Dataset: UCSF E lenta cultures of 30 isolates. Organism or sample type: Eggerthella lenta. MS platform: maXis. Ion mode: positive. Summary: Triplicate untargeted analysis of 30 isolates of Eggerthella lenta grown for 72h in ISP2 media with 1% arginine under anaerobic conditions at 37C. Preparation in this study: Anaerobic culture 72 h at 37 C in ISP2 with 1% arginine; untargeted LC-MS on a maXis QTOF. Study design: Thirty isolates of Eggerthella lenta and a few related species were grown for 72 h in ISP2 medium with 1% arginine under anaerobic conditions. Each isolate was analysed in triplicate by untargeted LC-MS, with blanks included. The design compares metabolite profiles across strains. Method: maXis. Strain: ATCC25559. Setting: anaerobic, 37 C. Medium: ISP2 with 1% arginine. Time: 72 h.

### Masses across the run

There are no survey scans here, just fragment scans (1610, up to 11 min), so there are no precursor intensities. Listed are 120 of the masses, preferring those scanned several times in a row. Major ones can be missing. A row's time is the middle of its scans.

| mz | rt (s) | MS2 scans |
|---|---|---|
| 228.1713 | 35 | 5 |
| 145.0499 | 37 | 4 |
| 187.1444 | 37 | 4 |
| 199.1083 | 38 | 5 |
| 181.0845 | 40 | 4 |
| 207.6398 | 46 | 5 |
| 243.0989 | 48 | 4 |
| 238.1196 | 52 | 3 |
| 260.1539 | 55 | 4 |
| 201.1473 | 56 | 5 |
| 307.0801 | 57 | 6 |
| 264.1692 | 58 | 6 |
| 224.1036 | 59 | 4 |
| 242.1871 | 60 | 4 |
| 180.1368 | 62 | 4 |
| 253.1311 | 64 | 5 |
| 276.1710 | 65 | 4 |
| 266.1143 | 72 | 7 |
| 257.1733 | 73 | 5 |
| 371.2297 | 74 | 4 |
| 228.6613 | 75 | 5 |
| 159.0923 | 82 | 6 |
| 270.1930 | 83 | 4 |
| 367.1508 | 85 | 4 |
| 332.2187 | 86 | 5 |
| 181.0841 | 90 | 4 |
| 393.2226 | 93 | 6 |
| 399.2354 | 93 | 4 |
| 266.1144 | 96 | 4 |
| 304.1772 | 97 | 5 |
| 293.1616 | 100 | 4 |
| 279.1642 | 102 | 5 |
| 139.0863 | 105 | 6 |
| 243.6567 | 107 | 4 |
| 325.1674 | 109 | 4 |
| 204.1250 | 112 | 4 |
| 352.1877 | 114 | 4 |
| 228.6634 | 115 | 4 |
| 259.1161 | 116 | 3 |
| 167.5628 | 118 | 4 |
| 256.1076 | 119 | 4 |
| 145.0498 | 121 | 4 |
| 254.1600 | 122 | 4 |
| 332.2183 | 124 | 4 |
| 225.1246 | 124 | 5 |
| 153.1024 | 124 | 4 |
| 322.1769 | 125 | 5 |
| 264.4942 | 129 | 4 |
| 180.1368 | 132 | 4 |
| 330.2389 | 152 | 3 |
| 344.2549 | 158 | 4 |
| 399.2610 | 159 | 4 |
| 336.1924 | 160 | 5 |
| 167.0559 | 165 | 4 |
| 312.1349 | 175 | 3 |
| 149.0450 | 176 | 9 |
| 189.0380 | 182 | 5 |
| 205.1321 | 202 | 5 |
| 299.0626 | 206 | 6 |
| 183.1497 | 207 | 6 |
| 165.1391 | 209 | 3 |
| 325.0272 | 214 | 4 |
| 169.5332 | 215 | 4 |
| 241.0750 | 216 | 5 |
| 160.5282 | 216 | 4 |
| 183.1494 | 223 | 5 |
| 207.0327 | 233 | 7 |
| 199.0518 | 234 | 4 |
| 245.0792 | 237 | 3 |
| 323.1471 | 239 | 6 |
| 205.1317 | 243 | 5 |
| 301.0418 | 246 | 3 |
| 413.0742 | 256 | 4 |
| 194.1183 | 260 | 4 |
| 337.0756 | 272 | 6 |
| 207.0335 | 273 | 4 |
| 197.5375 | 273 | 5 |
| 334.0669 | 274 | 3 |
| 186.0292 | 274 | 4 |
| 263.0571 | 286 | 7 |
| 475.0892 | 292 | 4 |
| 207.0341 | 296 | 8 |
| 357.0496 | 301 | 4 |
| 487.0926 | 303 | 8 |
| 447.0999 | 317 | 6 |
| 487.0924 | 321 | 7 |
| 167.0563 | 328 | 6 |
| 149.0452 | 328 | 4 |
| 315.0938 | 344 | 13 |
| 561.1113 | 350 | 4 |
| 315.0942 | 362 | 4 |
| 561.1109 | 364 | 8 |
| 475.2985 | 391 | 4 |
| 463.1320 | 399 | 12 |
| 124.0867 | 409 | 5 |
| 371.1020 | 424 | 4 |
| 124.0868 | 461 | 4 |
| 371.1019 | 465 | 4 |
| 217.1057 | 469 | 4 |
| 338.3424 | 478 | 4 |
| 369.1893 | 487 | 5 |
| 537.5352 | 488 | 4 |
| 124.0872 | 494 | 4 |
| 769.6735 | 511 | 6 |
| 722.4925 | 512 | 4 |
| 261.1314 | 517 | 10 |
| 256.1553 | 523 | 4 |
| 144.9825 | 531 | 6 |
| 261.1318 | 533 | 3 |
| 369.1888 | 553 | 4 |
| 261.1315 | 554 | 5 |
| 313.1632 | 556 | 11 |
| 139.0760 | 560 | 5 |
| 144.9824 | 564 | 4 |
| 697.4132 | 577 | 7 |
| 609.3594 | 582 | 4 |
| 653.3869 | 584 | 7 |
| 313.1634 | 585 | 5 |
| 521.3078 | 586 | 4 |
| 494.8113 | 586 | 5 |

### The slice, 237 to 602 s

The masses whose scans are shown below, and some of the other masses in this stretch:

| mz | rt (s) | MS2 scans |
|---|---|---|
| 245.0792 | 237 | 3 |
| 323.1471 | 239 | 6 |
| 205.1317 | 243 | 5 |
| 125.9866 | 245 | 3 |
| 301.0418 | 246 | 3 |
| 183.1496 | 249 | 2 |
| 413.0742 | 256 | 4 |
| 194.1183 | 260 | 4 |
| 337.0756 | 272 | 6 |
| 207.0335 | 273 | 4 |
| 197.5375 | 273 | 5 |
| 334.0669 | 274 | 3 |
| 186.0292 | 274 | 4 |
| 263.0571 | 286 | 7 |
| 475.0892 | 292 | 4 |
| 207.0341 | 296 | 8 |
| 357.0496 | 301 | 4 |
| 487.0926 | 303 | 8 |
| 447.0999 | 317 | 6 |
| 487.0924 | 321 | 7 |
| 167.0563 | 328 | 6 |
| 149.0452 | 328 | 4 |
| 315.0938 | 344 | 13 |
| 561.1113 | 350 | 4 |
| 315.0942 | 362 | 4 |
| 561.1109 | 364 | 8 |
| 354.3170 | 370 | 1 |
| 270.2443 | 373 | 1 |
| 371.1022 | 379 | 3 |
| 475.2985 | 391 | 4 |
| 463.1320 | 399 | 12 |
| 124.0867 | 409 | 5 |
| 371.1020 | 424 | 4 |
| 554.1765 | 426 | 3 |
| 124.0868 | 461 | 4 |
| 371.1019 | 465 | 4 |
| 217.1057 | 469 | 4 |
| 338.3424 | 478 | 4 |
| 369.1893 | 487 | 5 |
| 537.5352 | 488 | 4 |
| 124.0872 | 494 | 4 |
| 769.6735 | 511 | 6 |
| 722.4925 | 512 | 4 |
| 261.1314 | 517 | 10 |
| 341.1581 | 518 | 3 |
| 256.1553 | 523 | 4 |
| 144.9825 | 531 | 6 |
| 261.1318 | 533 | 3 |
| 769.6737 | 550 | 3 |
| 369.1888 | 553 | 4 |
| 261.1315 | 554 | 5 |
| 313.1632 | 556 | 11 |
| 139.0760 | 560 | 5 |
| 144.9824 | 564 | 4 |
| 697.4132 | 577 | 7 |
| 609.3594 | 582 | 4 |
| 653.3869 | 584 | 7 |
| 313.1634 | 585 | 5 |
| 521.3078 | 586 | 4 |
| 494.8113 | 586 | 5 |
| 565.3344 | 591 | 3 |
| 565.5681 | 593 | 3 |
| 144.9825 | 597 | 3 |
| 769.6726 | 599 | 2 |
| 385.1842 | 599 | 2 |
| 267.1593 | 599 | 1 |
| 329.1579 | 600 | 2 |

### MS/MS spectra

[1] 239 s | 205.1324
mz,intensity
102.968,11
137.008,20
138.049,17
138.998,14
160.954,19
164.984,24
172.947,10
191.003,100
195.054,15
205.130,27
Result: Tentative composition C10H18N2NaO+. This ion alone may not settle the call. Some main peaks are unassigned, so the spectrum may be mixed.

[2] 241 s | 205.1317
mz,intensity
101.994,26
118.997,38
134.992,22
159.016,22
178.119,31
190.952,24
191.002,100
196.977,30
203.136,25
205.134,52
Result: No confident match or formula.

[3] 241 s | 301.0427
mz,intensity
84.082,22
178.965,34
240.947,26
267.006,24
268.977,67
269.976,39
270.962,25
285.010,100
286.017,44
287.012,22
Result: Low-mass fragments fit 84.082 C5H10N+. Often a marker: 84.082 (lysine or pipecolate immonium); isomers are possible.

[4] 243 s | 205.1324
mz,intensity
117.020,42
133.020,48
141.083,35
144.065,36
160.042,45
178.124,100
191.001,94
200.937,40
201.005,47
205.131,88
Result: Tentative composition C10H18N2NaO+. This ion alone may not settle the call. Some main peaks are unassigned, so the spectrum may be mixed.

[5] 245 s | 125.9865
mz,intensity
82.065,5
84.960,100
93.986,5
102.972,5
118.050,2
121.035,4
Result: Reads as inorganic or metal-containing ion.

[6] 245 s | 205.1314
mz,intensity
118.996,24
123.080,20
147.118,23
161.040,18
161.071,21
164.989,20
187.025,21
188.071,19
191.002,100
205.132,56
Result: Tentative composition C10H18N2NaO+. This ion alone may not settle the call. Some main peaks are unassigned, so the spectrum may be mixed.

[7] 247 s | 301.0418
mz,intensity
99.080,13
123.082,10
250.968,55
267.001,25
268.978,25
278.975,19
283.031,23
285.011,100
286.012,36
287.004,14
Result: Mass differences fit H2O to 283.031.

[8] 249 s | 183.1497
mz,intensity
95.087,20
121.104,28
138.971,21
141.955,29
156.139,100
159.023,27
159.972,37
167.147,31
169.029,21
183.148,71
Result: Mass differences fit HCN to 156.139. Low-mass fragments fit 156.139 C9H18NO+, 95.087 C7H11+.

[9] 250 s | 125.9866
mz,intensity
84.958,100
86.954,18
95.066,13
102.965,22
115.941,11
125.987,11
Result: Reads as inorganic or metal-containing ion.

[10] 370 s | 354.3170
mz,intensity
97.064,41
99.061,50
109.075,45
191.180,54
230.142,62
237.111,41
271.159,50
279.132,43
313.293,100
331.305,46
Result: No annotation.

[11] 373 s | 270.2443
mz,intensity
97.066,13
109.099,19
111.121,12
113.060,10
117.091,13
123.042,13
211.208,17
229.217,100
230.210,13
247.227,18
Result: Tentative composition C16H32NO2+.
Peaks: 229.217 = C14H29O2+; 117.091 = C6H13O2+; 113.060 = C6H9O2+

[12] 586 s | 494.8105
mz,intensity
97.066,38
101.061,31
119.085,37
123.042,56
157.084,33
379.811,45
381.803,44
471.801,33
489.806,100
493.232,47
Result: Low-mass fragments fit 97.066 C6H9O+.

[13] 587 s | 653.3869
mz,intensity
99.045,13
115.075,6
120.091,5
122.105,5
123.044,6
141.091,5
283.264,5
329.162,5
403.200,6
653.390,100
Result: Low-mass fragments fit 99.045 C5H7O2+.

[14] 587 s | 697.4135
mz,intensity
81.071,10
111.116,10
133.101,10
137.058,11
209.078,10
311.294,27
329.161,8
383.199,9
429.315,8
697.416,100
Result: Low-mass fragments fit 133.101 C10H13+, 81.071 C6H9+.

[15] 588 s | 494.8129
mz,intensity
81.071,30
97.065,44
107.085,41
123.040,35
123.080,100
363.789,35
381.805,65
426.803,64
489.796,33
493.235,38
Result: Low-mass fragments fit 97.065 C6H9O+, 81.071 C6H9+.

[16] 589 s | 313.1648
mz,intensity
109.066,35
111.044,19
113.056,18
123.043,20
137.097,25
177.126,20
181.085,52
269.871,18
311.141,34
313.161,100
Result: Low-mass fragments fit 137.097 C9H13O+.

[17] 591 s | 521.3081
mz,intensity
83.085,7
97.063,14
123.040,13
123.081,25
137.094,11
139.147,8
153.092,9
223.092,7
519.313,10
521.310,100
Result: Low-mass fragments fit 139.147 C10H19+, 83.085 C6H11+.

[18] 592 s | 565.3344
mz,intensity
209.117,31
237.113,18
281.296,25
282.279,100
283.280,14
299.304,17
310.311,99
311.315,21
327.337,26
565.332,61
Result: Not annotated.

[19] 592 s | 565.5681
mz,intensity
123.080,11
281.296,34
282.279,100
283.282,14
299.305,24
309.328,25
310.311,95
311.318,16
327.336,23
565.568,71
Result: Likely N-[2-(hexadecanoylamino)ethyl]octadecanamide, CCCCCCCCCCCCCCCCCC(=O)NCCNC(=O)CCCCCCCCCCCCCCC or a close isomer (C36H72N2O2, [M+H]+).
Peaks: 565.568 = C36H73N2O2+ (precursor); 327.336 = C20H43N2O+; 310.311 = C20H40NO+; 309.328 = C20H41N2+; 299.305 = C18H39N2O+; 282.279 = C18H36NO+; 281.296 = C18H37N2+; 123.080 = C8H11O+

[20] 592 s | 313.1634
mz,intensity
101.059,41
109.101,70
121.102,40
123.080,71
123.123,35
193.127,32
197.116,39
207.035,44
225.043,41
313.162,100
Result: Low-mass fragments fit 121.102 C9H13+, 109.101 C8H13+.

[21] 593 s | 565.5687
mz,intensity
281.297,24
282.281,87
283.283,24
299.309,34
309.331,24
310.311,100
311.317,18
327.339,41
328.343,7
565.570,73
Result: Likely N-[2-(hexadecanoylamino)ethyl]octadecanamide, CCCCCCCCCCCCCCCCCC(=O)NCCNC(=O)CCCCCCCCCCCCCCC or a close isomer (C36H72N2O2, [M+H]+).
Peaks: 565.570 = C36H73N2O2+ (precursor); 327.339 = C20H43N2O+; 310.311 = C20H40NO+; 282.281 = C18H36NO+; 281.297 = C18H37N2+

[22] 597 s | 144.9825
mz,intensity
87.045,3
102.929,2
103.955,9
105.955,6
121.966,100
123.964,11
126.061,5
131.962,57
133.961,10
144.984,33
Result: Reads as inorganic or metal-containing ion.

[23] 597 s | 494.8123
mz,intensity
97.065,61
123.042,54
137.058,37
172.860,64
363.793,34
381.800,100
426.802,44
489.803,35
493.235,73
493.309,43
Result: No confident match or formula.

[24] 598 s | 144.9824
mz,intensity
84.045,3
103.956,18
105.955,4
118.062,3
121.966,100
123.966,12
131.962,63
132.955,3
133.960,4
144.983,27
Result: Reads as inorganic or metal-containing ion.

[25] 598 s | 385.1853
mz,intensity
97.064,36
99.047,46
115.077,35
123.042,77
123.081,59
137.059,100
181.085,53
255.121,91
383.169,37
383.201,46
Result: Low-mass fragments fit 123.081 C8H11O+.

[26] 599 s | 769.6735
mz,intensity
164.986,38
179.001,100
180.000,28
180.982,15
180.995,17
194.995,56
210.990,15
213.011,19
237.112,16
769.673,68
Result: No confident match or formula.

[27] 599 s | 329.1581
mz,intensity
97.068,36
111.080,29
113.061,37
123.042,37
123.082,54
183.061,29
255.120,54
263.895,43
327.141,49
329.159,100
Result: Tentative composition C14H26NaO7+. This ion alone may not settle the call.

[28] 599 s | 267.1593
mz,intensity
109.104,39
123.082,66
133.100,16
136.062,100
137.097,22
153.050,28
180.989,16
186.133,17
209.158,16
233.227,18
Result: Tentative composition C15H23O4+. Some main peaks are unassigned, so the spectrum may be mixed.

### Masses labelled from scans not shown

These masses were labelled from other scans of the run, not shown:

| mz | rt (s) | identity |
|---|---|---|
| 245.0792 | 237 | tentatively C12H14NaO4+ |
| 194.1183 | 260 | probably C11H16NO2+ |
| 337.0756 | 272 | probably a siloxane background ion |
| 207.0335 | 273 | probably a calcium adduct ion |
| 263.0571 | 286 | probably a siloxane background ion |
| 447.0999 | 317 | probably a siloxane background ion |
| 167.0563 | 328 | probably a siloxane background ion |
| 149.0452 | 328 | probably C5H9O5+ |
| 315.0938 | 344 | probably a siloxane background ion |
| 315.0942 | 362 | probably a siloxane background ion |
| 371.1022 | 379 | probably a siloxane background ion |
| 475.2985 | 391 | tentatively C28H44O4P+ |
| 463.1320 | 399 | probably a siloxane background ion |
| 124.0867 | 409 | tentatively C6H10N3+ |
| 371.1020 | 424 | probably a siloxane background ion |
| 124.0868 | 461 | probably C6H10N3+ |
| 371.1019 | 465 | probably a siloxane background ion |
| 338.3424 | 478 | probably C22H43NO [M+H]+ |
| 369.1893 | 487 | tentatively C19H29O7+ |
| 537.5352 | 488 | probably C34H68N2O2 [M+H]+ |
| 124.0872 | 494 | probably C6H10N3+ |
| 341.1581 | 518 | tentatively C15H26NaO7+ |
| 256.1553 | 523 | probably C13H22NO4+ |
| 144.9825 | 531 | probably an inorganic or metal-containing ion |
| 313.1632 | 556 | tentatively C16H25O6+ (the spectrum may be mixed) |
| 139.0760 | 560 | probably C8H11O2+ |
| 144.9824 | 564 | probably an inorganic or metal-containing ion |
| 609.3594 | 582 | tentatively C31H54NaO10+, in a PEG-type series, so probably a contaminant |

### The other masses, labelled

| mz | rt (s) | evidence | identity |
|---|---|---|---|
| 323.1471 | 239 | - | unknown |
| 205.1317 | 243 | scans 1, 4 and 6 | tentatively C10H18N2NaO+ (the spectrum may be mixed) |
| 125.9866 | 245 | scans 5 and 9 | probably an inorganic or metal-containing ion |
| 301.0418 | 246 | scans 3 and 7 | unknown |
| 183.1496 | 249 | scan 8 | unknown |
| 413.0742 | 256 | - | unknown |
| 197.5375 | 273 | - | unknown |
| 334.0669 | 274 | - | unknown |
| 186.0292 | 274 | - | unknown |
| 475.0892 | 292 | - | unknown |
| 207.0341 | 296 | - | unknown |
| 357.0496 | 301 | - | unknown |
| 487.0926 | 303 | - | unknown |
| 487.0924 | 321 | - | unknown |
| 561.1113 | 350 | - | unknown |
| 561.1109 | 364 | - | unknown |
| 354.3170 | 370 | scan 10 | unknown |
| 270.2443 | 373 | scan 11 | tentatively C16H32NO2+ |
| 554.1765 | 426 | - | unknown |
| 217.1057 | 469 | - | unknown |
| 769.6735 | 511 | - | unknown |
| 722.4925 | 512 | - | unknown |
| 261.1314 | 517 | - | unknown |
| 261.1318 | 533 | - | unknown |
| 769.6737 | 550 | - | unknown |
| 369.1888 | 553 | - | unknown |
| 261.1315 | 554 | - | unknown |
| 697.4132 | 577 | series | probably a PEG-type polymer or detergent, one of a series 44.026 Da apart in neutral mass |
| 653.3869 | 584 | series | probably a PEG-type polymer or detergent, one of a series 44.026 Da apart in neutral mass |
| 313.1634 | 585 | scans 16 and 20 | unknown |
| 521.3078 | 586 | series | probably a PEG-type polymer or detergent, one of a series 44.026 Da apart in neutral mass |
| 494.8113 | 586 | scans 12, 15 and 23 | unknown |
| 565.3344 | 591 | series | probably a PEG-type polymer or detergent, one of a series 44.026 Da apart in neutral mass |
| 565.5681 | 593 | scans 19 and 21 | likely N-[2-(hexadecanoylamino)ethyl]octadecanamide or an isomer, C36H72N2O2 [M+H]+, usually a lab contaminant |
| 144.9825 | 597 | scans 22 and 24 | probably an inorganic or metal-containing ion |
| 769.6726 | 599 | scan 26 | unknown |
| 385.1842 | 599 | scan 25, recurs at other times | unknown (perhaps background, or a peak's tail) |
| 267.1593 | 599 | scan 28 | tentatively C15H23O4+ (the spectrum may be mixed) |
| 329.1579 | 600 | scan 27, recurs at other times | tentatively C14H26NaO7+ (perhaps background, or a peak's tail) |